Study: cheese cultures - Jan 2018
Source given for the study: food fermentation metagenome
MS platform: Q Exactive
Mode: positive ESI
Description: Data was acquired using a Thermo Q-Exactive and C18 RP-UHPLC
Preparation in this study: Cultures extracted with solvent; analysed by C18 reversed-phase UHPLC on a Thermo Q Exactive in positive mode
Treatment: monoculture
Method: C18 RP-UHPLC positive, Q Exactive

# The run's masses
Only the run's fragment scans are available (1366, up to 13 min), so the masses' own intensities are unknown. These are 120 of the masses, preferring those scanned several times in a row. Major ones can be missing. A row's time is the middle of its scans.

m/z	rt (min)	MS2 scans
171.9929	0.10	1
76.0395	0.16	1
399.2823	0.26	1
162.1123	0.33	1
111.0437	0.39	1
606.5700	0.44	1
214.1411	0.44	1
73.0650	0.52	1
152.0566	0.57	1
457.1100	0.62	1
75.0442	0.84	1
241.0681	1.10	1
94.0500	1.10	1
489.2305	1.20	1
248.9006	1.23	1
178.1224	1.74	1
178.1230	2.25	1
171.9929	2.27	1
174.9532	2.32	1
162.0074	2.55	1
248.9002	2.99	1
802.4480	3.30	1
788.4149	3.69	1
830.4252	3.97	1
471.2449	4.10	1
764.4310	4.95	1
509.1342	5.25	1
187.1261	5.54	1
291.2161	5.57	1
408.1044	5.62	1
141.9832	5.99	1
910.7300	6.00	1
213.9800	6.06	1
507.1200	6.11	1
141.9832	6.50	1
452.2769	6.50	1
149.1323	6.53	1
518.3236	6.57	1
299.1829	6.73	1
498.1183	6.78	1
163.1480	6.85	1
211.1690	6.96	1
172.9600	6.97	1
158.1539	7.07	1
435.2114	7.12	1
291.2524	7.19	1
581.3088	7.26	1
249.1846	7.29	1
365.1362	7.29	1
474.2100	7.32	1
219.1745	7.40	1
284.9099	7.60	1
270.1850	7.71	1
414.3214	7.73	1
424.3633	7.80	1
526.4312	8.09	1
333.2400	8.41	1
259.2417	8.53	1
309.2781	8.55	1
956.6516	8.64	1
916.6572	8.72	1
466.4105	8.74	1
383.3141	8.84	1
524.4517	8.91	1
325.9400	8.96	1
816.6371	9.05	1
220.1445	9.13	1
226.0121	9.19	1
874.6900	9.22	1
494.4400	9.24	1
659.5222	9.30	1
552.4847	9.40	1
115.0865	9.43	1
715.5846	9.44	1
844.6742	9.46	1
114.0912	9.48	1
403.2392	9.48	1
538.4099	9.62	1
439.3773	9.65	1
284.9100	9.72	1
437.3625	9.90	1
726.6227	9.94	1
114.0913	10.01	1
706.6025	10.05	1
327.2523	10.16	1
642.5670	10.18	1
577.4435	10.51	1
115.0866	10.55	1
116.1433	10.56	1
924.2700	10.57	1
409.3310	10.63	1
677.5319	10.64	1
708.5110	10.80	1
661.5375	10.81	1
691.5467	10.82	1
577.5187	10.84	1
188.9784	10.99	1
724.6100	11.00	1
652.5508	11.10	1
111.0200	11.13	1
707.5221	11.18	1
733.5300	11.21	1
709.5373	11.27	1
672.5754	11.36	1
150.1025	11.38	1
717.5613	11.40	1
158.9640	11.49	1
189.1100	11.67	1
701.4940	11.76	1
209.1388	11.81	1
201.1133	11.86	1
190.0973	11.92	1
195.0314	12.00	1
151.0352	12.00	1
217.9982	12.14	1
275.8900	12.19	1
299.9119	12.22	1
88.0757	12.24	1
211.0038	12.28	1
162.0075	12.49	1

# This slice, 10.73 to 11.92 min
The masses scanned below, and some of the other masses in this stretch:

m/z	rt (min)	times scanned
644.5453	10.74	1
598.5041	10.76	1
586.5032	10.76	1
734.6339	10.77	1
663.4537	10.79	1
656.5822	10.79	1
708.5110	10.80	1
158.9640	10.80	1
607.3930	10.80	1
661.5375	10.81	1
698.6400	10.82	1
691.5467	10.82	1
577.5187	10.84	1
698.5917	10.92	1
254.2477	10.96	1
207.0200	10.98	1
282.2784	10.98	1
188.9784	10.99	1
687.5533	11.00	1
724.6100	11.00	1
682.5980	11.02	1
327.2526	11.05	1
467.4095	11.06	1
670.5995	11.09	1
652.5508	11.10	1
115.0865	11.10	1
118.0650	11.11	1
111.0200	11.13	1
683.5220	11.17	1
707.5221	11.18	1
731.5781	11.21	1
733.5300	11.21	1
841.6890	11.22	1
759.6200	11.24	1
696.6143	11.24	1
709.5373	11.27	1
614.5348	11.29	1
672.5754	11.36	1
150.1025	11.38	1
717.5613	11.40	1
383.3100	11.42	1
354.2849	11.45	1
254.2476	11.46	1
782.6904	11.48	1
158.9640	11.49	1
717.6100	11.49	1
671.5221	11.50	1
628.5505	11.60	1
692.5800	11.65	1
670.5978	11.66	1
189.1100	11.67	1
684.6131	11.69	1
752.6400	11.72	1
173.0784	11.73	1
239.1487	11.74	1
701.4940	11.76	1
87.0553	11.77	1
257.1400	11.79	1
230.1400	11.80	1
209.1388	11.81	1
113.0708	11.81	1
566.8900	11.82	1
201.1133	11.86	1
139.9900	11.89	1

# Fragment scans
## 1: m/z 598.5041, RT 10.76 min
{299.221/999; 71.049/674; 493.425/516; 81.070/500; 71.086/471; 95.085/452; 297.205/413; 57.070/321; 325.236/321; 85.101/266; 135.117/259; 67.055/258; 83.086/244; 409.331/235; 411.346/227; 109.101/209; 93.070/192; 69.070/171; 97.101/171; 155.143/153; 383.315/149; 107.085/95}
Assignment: [M+NH4]+ of TG 32:1, C35H64O6 (rule-based lipid annotation).
Assigned peaks: m/z 493.425 C31H57O4+ | m/z 411.346 C25H47O4+ | m/z 409.331 C25H45O4+ | m/z 383.315 C23H43O4+ | m/z 325.236 C19H33O4+ | m/z 299.221 C17H31O4+ | m/z 297.205 C17H29O4+ | m/z 155.143 C10H19O+ | m/z 135.117 C10H15+ | m/z 109.101 C8H13+ | m/z 107.085 C8H11+ | m/z 97.101 C7H13+ | m/z 95.085 C7H11+ | m/z 93.070 C7H9+ | m/z 85.101 C6H13+ | m/z 83.086 C6H11+ | m/z 81.070 C6H9+ | m/z 71.086 C5H11+ | m/z 71.049 C4H7O+ | m/z 69.070 C5H9+ | m/z 67.055 C5H7+ | m/z 57.070 C4H9+

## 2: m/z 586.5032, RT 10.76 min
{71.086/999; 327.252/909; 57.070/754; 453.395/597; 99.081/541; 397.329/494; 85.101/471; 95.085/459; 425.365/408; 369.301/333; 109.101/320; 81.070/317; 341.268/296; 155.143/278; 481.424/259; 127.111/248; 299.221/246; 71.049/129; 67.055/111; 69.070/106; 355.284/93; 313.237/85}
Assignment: Level 3: TG 31:0 | C34H64O6 | [M+NH4]+. Only the total of carbons and double bonds is known.
Assigned peaks: m/z 481.424 C30H57O4+ | m/z 453.395 C28H53O4+ | m/z 369.301 C22H41O4+ | m/z 355.284 C21H39O4+ | m/z 341.268 C20H37O4+ | m/z 327.252 C19H35O4+ | m/z 313.237 C18H33O4+ | m/z 299.221 C17H31O4+ | m/z 155.143 C10H19O+ | m/z 127.111 C8H15O+ | m/z 109.101 C8H13+ | m/z 99.081 C6H11O+ | m/z 95.085 C7H11+ | m/z 85.101 C6H13+ | m/z 81.070 C6H9+ | m/z 71.086 C5H11+ | m/z 71.049 C4H7O+ | m/z 69.070 C5H9+ | m/z 67.055 C5H7+ | m/z 57.070 C4H9+

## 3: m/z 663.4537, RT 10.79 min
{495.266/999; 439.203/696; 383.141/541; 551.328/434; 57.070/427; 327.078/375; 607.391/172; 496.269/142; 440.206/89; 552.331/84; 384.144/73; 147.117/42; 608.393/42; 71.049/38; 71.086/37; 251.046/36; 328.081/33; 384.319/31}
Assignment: Ion formula C42H64O4P+; adduct and structure open. (p = 0.95). Likely class: Organic phosphoric acids and derivatives.
Assigned peaks: m/z 607.391 C38H56O4P+ loss of C4H8 | m/z 551.328 C34H48O4P+ | m/z 495.266 C30H40O4P+ | m/z 439.203 C26H32O4P+ | m/z 383.141 C22H24O4P+ | m/z 327.078 C18H16O4P+ | m/z 147.117 C11H15+ | m/z 57.070 C4H9+

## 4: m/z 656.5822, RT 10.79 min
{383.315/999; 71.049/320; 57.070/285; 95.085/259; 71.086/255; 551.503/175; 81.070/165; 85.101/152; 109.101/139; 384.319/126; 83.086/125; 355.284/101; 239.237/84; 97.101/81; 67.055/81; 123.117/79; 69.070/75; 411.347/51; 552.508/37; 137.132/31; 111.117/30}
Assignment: C39H78NO6+; most likely C39H74O6 as [M+NH4]+. No structure assigned. (p = 1.00). Likely class: Glycerolipids.
Assigned peaks: m/z 551.503 C35H67O4+ | m/z 411.347 C25H47O4+ | m/z 383.315 C23H43O4+ | m/z 355.284 C21H39O4+ | m/z 239.237 C16H31O+ | m/z 123.117 C9H15+ | m/z 109.101 C8H13+ | m/z 97.101 C7H13+ | m/z 95.085 C7H11+ | m/z 85.101 C6H13+ | m/z 83.086 C6H11+ | m/z 81.070 C6H9+ | m/z 71.086 C5H11+ | m/z 71.049 C4H7O+ | m/z 69.070 C5H9+ | m/z 67.055 C5H7+ | m/z 57.070 C4H9+

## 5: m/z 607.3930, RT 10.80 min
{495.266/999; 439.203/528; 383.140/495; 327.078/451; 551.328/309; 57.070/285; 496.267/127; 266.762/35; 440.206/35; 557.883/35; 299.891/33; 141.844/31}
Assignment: C38H56O4P+; most likely C38H55O4P as [M+H]+. No structure assigned. (p = 0.97). Likely class: Organic phosphoric acids and derivatives.
Possible structures for C38H55O4P [M+H]+ (probability): CC(C)(C)c1ccc(OP(=O)(Oc2ccc(C(C)(C)C)cc2C(C)(C)C)Oc2ccc(C(C)(C)C)cc2C(C)(C)C)cc1 (in silico) 15% | (2-tert-butylphenyl) bis(2,4-ditert-butylphenyl) phosphate, CC(C)(C)c1ccc(OP(=O)(Oc2ccccc2C(C)(C)C)Oc2ccc(C(C)(C)C)cc2C(C)(C)C)c(C(C)(C)C)c1 14% | not listed 71%
Assigned peaks: m/z 551.328 C34H48O4P+ loss of C4H8 | m/z 495.266 C30H40O4P+ | m/z 439.203 C26H32O4P+ | m/z 383.140 C22H24O4P+ | m/z 327.078 C18H16O4P+ | m/z 57.070 C4H9+

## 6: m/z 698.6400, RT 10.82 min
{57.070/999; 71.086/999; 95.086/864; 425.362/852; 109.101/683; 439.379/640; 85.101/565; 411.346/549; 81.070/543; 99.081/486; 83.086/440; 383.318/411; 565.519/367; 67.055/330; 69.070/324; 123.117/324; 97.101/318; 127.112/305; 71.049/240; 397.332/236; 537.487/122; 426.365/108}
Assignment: Candidate ion formulas, none certain: C41H84N3O5+, score 0.23. Low-mass fragments fit 127.112 C8H15O+, 123.117 C9H15+, 109.101 C8H13+, 99.081 C6H11O+, 97.101 C7H13+, 95.086 C7H11+, 85.101 C6H13+, 83.086 C6H11+, 81.070 C6H9+, 71.086 C5H11+, 71.049 C4H7O+, 69.070 C5H9+, 67.055 C5H7+, 57.070 C4H9+.

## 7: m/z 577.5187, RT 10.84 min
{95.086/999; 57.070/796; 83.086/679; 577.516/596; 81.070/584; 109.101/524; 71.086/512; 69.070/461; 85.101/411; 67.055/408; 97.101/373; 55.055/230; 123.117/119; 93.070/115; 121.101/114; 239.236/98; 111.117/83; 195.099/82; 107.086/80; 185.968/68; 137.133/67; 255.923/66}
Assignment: Best ion formula, uncertain: C37H69O4+.
Assigned peaks: m/z 577.516 precursor | m/z 239.236 C16H31O+ | m/z 137.133 C10H17+ | m/z 123.117 C9H15+ | m/z 121.101 C9H13+ | m/z 111.117 C8H15+ | m/z 109.101 C8H13+ | m/z 107.086 C8H11+ | m/z 97.101 C7H13+ | m/z 95.086 C7H11+ | m/z 93.070 C7H9+ | m/z 85.101 C6H13+ | m/z 83.086 C6H11+ | m/z 81.070 C6H9+ | m/z 71.086 C5H11+ | m/z 69.070 C5H9+ | m/z 67.055 C5H7+ | m/z 57.070 C4H9+ | m/z 55.055 C4H7+

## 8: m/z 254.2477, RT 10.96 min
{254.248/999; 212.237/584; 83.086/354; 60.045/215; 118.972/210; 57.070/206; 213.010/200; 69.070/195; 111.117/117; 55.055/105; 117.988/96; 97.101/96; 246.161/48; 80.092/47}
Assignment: Ion formula C16H32NO+; adduct and structure open. (p = 0.98).
Assigned peaks: m/z 254.248 precursor | m/z 212.237 C14H30N+ loss of C2H2O | m/z 111.117 C8H15+ | m/z 97.101 C7H13+ | m/z 83.086 C6H11+ | m/z 69.070 C5H9+ | m/z 60.045 C2H6NO+ | m/z 57.070 C4H9+ | m/z 55.055 C4H7+

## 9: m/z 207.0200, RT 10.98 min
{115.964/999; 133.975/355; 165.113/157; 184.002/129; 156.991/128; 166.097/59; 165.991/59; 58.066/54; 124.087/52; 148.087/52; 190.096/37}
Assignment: No confident match or formula.

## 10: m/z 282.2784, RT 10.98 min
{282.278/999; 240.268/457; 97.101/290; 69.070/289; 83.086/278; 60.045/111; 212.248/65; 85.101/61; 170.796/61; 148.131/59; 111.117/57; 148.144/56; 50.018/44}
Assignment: Ion formula C18H36NO+; adduct and structure open. (p = 1.00).
Possible structures (probability): N-[(E)-hexadec-2-enyl]acetamide, CCCCCCCCCCCCCC=CCNC(C)=O as [M+H]+ 44% | N-[(2S,3R)-3-hydroxyhexadecan-2-yl]acetamide, CCCCCCCCCCCCCC(O)C(C)NC(C)=O as [M+H-H2O]+ 8% | not listed 48%
Assigned peaks: m/z 282.278 precursor | m/z 240.268 C16H34N+ loss of C2H2O | m/z 111.117 C8H15+ | m/z 97.101 C7H13+ | m/z 85.101 C6H13+ | m/z 83.086 C6H11+ | m/z 69.070 C5H9+ | m/z 60.045 C2H6NO+

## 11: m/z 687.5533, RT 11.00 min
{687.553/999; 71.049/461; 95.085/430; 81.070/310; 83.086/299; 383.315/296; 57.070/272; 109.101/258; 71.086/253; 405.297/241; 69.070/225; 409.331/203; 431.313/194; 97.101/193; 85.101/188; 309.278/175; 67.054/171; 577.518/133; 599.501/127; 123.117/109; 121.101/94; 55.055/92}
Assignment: C41H76NaO6+; most likely C41H76O6 as [M+Na]+. No structure assigned. (p = 0.99). Likely class: Glycerolipids.
Assigned peaks: m/z 687.553 precursor | m/z 431.313 C25H44NaO4+ | m/z 409.331 C25H45O4+ | m/z 405.297 C23H42NaO4+ | m/z 383.315 C23H43O4+ | m/z 309.278 C20H37O2+ | m/z 123.117 C9H15+ | m/z 121.101 C9H13+ | m/z 109.101 C8H13+ | m/z 97.101 C7H13+ | m/z 95.085 C7H11+ | m/z 85.101 C6H13+ | m/z 83.086 C6H11+ | m/z 81.070 C6H9+ | m/z 71.086 C5H11+ | m/z 71.049 C4H7O+ | m/z 69.070 C5H9+ | m/z 67.054 C5H7+ | m/z 57.070 C4H9+ | m/z 55.055 C4H7+

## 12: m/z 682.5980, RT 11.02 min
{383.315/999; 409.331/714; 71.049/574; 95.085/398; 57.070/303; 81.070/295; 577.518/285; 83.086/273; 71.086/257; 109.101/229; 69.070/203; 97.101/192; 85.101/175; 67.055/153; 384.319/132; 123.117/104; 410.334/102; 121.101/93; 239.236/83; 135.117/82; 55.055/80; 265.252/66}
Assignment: Appears at about the same time as scan 11, and the two masses fit one molecule, C41H76O6, as [M+Na]+ there and [M+NH4]+ here. So this ion is probably C41H80NO6+.
Assigned peaks: m/z 577.518 C37H69O4+ | m/z 409.331 C25H45O4+ | m/z 383.315 C23H43O4+ | m/z 265.252 C18H33O+ | m/z 239.236 C16H31O+ | m/z 135.117 C10H15+ | m/z 123.117 C9H15+ | m/z 121.101 C9H13+ | m/z 109.101 C8H13+ | m/z 97.101 C7H13+ | m/z 95.085 C7H11+ | m/z 85.101 C6H13+ | m/z 83.086 C6H11+ | m/z 81.070 C6H9+ | m/z 71.086 C5H11+ | m/z 71.049 C4H7O+ | m/z 69.070 C5H9+ | m/z 67.055 C5H7+ | m/z 57.070 C4H9+ | m/z 55.055 C4H7+

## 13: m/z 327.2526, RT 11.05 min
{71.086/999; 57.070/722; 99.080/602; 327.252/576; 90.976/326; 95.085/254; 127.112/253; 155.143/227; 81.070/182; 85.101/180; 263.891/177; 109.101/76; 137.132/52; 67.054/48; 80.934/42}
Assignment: Best ion formula, uncertain: C19H35O4+. May be an in-source fragment. (p = 0.84).
Assigned peaks: m/z 327.252 precursor | m/z 155.143 C10H19O+ | m/z 137.132 C10H17+ | m/z 127.112 C8H15O+ | m/z 109.101 C8H13+ | m/z 99.080 C6H11O+ | m/z 95.085 C7H11+ | m/z 85.101 C6H13+ | m/z 81.070 C6H9+ | m/z 71.086 C5H11+ | m/z 67.054 C5H7+ | m/z 57.070 C4H9+

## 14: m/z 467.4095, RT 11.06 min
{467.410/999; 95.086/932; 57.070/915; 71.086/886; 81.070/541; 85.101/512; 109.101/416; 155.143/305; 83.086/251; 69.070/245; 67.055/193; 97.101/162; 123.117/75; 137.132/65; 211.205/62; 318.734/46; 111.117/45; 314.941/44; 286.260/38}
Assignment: Ion formula C29H55O4+; adduct and structure open. (p = 1.00). Likely class: Glycerolipids.
Assigned peaks: m/z 467.410 precursor | m/z 155.143 C10H19O+ | m/z 137.132 C10H17+ | m/z 123.117 C9H15+ | m/z 111.117 C8H15+ | m/z 109.101 C8H13+ | m/z 97.101 C7H13+ | m/z 95.086 C7H11+ | m/z 85.101 C6H13+ | m/z 83.086 C6H11+ | m/z 81.070 C6H9+ | m/z 71.086 C5H11+ | m/z 69.070 C5H9+ | m/z 67.055 C5H7+ | m/z 57.070 C4H9+

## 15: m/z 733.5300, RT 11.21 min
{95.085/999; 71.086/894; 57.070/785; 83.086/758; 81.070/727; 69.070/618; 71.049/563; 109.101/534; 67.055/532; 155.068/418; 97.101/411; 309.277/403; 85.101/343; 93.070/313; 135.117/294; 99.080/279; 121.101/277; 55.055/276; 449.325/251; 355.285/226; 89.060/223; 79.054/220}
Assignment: Low-mass fragments fit 135.117 C10H15+, 121.101 C9H13+, 109.101 C8H13+, 99.080 C6H11O+, 97.101 C7H13+, 95.085 C7H11+, 93.070 C7H9+, 89.060 C4H9O2+, 85.101 C6H13+, 83.086 C6H11+, 81.070 C6H9+, 79.054 C6H7+, 71.086 C5H11+, 71.049 C4H7O+, 69.070 C5H9+, 67.055 C5H7+, 57.070 C4H9+, 55.055 C4H7+. Often a marker: 89.060 (polyethylene glycol unit); isomers are possible.

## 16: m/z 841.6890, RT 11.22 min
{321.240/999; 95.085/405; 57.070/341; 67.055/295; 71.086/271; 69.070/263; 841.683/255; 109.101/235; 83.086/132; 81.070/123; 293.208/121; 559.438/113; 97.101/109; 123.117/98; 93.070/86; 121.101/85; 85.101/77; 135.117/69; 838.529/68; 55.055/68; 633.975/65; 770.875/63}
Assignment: Low-mass fragments fit 135.117 C10H15+, 123.117 C9H15+, 121.101 C9H13+, 109.101 C8H13+, 97.101 C7H13+, 95.085 C7H11+, 93.070 C7H9+, 85.101 C6H13+, 83.086 C6H11+, 81.070 C6H9+, 71.086 C5H11+, 69.070 C5H9+, 67.055 C5H7+, 57.070 C4H9+, 55.055 C4H7+.

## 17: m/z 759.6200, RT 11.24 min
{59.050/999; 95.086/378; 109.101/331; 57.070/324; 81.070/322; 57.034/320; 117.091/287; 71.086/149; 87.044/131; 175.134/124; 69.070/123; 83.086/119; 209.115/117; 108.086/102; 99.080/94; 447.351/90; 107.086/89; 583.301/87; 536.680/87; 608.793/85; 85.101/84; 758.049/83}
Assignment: Low-mass fragments fit 117.091 C6H13O2+, 109.101 C8H13+, 107.086 C8H11+, 99.080 C6H11O+, 95.086 C7H11+, 87.044 C4H7O2+, 85.101 C6H13+, 83.086 C6H11+, 81.070 C6H9+, 71.086 C5H11+, 69.070 C5H9+, 59.050 C3H7O+, 57.070 C4H9+, 57.034 C3H5O+.

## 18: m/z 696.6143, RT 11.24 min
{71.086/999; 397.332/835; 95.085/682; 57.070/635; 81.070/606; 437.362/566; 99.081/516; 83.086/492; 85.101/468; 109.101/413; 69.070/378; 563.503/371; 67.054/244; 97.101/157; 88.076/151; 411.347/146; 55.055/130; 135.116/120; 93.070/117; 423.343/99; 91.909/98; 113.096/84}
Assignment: Ion formula C42H82NO6+; adduct and structure open. (p = 0.93).
Assigned peaks: m/z 563.503 C36H67O4+ | m/z 437.362 C27H49O4+ | m/z 411.347 C25H47O4+ | m/z 397.332 C24H45O4+ | m/z 135.116 C10H15+ | m/z 113.096 C7H13O+ | m/z 109.101 C8H13+ | m/z 99.081 C6H11O+ | m/z 97.101 C7H13+ | m/z 95.085 C7H11+ | m/z 93.070 C7H9+ | m/z 85.101 C6H13+ | m/z 83.086 C6H11+ | m/z 81.070 C6H9+ | m/z 71.086 C5H11+ | m/z 69.070 C5H9+ | m/z 67.054 C5H7+ | m/z 57.070 C4H9+ | m/z 55.055 C4H7+

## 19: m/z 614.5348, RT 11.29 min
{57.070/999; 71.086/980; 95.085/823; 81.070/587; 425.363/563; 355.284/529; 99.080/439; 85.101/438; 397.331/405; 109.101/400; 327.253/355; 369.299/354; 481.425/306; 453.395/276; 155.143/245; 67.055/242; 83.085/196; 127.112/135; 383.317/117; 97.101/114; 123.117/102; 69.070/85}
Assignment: Lipid: TG 33:0 (C36H68O6, [M+NH4]+). Sum composition; the individual chains are not resolved.
Assigned peaks: m/z 481.425 C30H57O4+ | m/z 453.395 C28H53O4+ | m/z 425.363 C26H49O4+ | m/z 397.331 C24H45O4+ | m/z 369.299 C22H41O4+ | m/z 355.284 C21H39O4+ | m/z 327.253 C19H35O4+ | m/z 155.143 C10H19O+ | m/z 127.112 C8H15O+ | m/z 123.117 C9H15+ | m/z 109.101 C8H13+ | m/z 99.080 C6H11O+ | m/z 97.101 C7H13+ | m/z 95.085 C7H11+ | m/z 85.101 C6H13+ | m/z 83.085 C6H11+ | m/z 81.070 C6H9+ | m/z 71.086 C5H11+ | m/z 69.070 C5H9+ | m/z 67.055 C5H7+ | m/z 57.070 C4H9+

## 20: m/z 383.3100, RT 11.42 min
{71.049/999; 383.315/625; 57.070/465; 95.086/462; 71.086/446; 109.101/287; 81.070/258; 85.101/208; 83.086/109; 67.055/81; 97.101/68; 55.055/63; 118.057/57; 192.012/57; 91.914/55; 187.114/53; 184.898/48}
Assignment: Low-mass fragments fit 109.101 C8H13+, 97.101 C7H13+, 95.086 C7H11+, 85.101 C6H13+, 83.086 C6H11+, 81.070 C6H9+, 71.086 C5H11+, 71.049 C4H7O+, 67.055 C5H7+, 57.070 C4H9+, 55.055 C4H7+.

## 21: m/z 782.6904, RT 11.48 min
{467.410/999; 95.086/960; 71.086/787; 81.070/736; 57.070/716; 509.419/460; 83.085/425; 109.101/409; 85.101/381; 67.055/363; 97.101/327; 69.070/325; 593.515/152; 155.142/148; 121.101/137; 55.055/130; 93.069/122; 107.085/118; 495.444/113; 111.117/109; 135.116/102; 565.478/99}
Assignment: C47H92NO7+; most likely C47H88O7 as [M+NH4]+. No structure assigned. (p = 0.89). Likely class: Glycerolipids.
Assigned peaks: m/z 593.515 C37H69O5+ | m/z 509.419 C31H57O5+ | m/z 467.410 C29H55O4+ | m/z 155.142 C10H19O+ | m/z 135.116 C10H15+ | m/z 121.101 C9H13+ | m/z 111.117 C8H15+ | m/z 109.101 C8H13+ | m/z 107.085 C8H11+ | m/z 97.101 C7H13+ | m/z 95.086 C7H11+ | m/z 93.069 C7H9+ | m/z 85.101 C6H13+ | m/z 83.085 C6H11+ | m/z 81.070 C6H9+ | m/z 71.086 C5H11+ | m/z 69.070 C5H9+ | m/z 67.055 C5H7+ | m/z 57.070 C4H9+ | m/z 55.055 C4H7+

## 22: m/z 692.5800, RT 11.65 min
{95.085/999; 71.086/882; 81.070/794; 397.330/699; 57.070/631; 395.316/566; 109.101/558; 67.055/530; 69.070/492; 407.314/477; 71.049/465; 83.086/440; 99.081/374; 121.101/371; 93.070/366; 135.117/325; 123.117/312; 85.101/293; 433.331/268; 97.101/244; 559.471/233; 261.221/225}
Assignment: Ion formula C40H79NNaO6+; adduct and structure open. Another ion of the same compound would help confirm this. (p = 0.97).
Assigned peaks: m/z 559.471 C34H64NaO4+ | m/z 407.314 C23H44NaO4+ | m/z 395.316 C24H43O4+ | m/z 261.221 C18H29O+ | m/z 135.117 C10H15+ | m/z 123.117 C9H15+ | m/z 121.101 C9H13+ | m/z 109.101 C8H13+ | m/z 99.081 C6H11O+ | m/z 97.101 C7H13+ | m/z 95.085 C7H11+ | m/z 93.070 C7H9+ | m/z 85.101 C6H13+ | m/z 83.086 C6H11+ | m/z 81.070 C6H9+ | m/z 71.086 C5H11+ | m/z 71.049 C4H7O+ | m/z 69.070 C5H9+ | m/z 67.055 C5H7+ | m/z 57.070 C4H9+

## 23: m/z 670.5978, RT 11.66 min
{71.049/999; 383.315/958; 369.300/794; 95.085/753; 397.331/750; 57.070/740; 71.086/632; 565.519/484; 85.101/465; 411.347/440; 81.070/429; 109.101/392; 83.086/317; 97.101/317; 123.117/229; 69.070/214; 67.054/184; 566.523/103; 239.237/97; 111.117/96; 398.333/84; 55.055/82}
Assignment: C40H80NO6+; most likely C40H76O6 as [M+NH4]+. No structure assigned. (p = 0.99). Likely class: Glycerolipids.
Assigned peaks: m/z 565.519 C36H69O4+ | m/z 411.347 C25H47O4+ | m/z 397.331 C24H45O4+ | m/z 383.315 C23H43O4+ | m/z 369.300 C22H41O4+ | m/z 239.237 C16H31O+ | m/z 123.117 C9H15+ | m/z 111.117 C8H15+ | m/z 109.101 C8H13+ | m/z 97.101 C7H13+ | m/z 95.085 C7H11+ | m/z 85.101 C6H13+ | m/z 83.086 C6H11+ | m/z 81.070 C6H9+ | m/z 71.086 C5H11+ | m/z 71.049 C4H7O+ | m/z 69.070 C5H9+ | m/z 67.054 C5H7+ | m/z 57.070 C4H9+ | m/z 55.055 C4H7+

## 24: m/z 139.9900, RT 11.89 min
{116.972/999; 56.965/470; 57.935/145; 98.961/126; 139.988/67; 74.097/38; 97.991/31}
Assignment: Reads as inorganic or metal-containing ion. (p = 0.80)

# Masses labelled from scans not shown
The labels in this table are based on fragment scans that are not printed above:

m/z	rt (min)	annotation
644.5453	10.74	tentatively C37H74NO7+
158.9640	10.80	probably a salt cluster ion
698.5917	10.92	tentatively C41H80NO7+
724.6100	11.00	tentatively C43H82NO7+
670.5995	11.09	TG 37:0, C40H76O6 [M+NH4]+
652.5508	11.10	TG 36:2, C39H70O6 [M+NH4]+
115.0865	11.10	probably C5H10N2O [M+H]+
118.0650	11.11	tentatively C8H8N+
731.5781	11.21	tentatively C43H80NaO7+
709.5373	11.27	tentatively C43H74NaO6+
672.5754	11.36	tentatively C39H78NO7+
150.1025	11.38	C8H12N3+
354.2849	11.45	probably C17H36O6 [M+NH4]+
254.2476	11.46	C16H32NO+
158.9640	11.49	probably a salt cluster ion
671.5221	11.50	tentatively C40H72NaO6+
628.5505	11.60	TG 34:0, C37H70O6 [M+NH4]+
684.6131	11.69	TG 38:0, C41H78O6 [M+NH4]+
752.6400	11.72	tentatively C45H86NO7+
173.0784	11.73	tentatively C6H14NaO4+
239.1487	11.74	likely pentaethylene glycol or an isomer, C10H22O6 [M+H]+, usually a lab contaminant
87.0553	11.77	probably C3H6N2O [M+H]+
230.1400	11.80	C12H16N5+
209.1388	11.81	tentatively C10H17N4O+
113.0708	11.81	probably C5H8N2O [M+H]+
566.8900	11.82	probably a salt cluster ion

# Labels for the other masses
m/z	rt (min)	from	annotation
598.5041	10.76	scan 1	TG 32:1, C35H64O6 [M+NH4]+
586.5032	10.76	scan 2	TG 31:0, C34H64O6 [M+NH4]+
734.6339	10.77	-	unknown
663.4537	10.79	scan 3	C42H64O4P+
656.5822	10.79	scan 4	probably C39H74O6 [M+NH4]+
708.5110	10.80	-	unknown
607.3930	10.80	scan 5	probably C38H55O4P [M+H]+
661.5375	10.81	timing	probably [M+Na]+ of the molecule that gives 656.5822 (C39H74O6)
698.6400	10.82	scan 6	unknown
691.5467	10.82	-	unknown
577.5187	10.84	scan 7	tentatively C37H69O4+
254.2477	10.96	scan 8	C16H32NO+
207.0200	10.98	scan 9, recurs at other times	unknown (perhaps background, or a peak's tail)
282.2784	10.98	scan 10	C18H36NO+
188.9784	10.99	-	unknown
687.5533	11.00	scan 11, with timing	probably [M+Na]+ of the molecule that gives 682.5980 (C41H76O6)
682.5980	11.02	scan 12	probably C41H76O6 [M+NH4]+
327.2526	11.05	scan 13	tentatively C19H35O4+
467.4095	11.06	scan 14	C29H55O4+
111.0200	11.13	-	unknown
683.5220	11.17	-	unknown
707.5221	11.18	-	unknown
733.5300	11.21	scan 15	unknown
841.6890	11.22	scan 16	unknown
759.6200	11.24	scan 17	unknown
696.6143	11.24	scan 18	C42H82NO6+
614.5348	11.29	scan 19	TG 33:0, C36H68O6 [M+NH4]+
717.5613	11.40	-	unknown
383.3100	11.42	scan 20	unknown
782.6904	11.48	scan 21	probably C47H88O7 [M+NH4]+
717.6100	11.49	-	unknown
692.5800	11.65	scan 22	probably C40H79NNaO6+
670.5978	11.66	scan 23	probably C40H76O6 [M+NH4]+
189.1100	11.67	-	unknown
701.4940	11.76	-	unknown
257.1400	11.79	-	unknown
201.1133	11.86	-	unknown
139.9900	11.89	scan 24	probably an inorganic or metal-containing ion

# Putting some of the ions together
- At 10.79 min, 2 masses probably come from one molecule, C39H74O6: 656.5822 [M+NH4]+ and 661.5375 [M+Na]+.
- At 11.02 min, 2 masses probably come from one molecule, C41H76O6: 682.5980 [M+NH4]+ and 687.5533 [M+Na]+.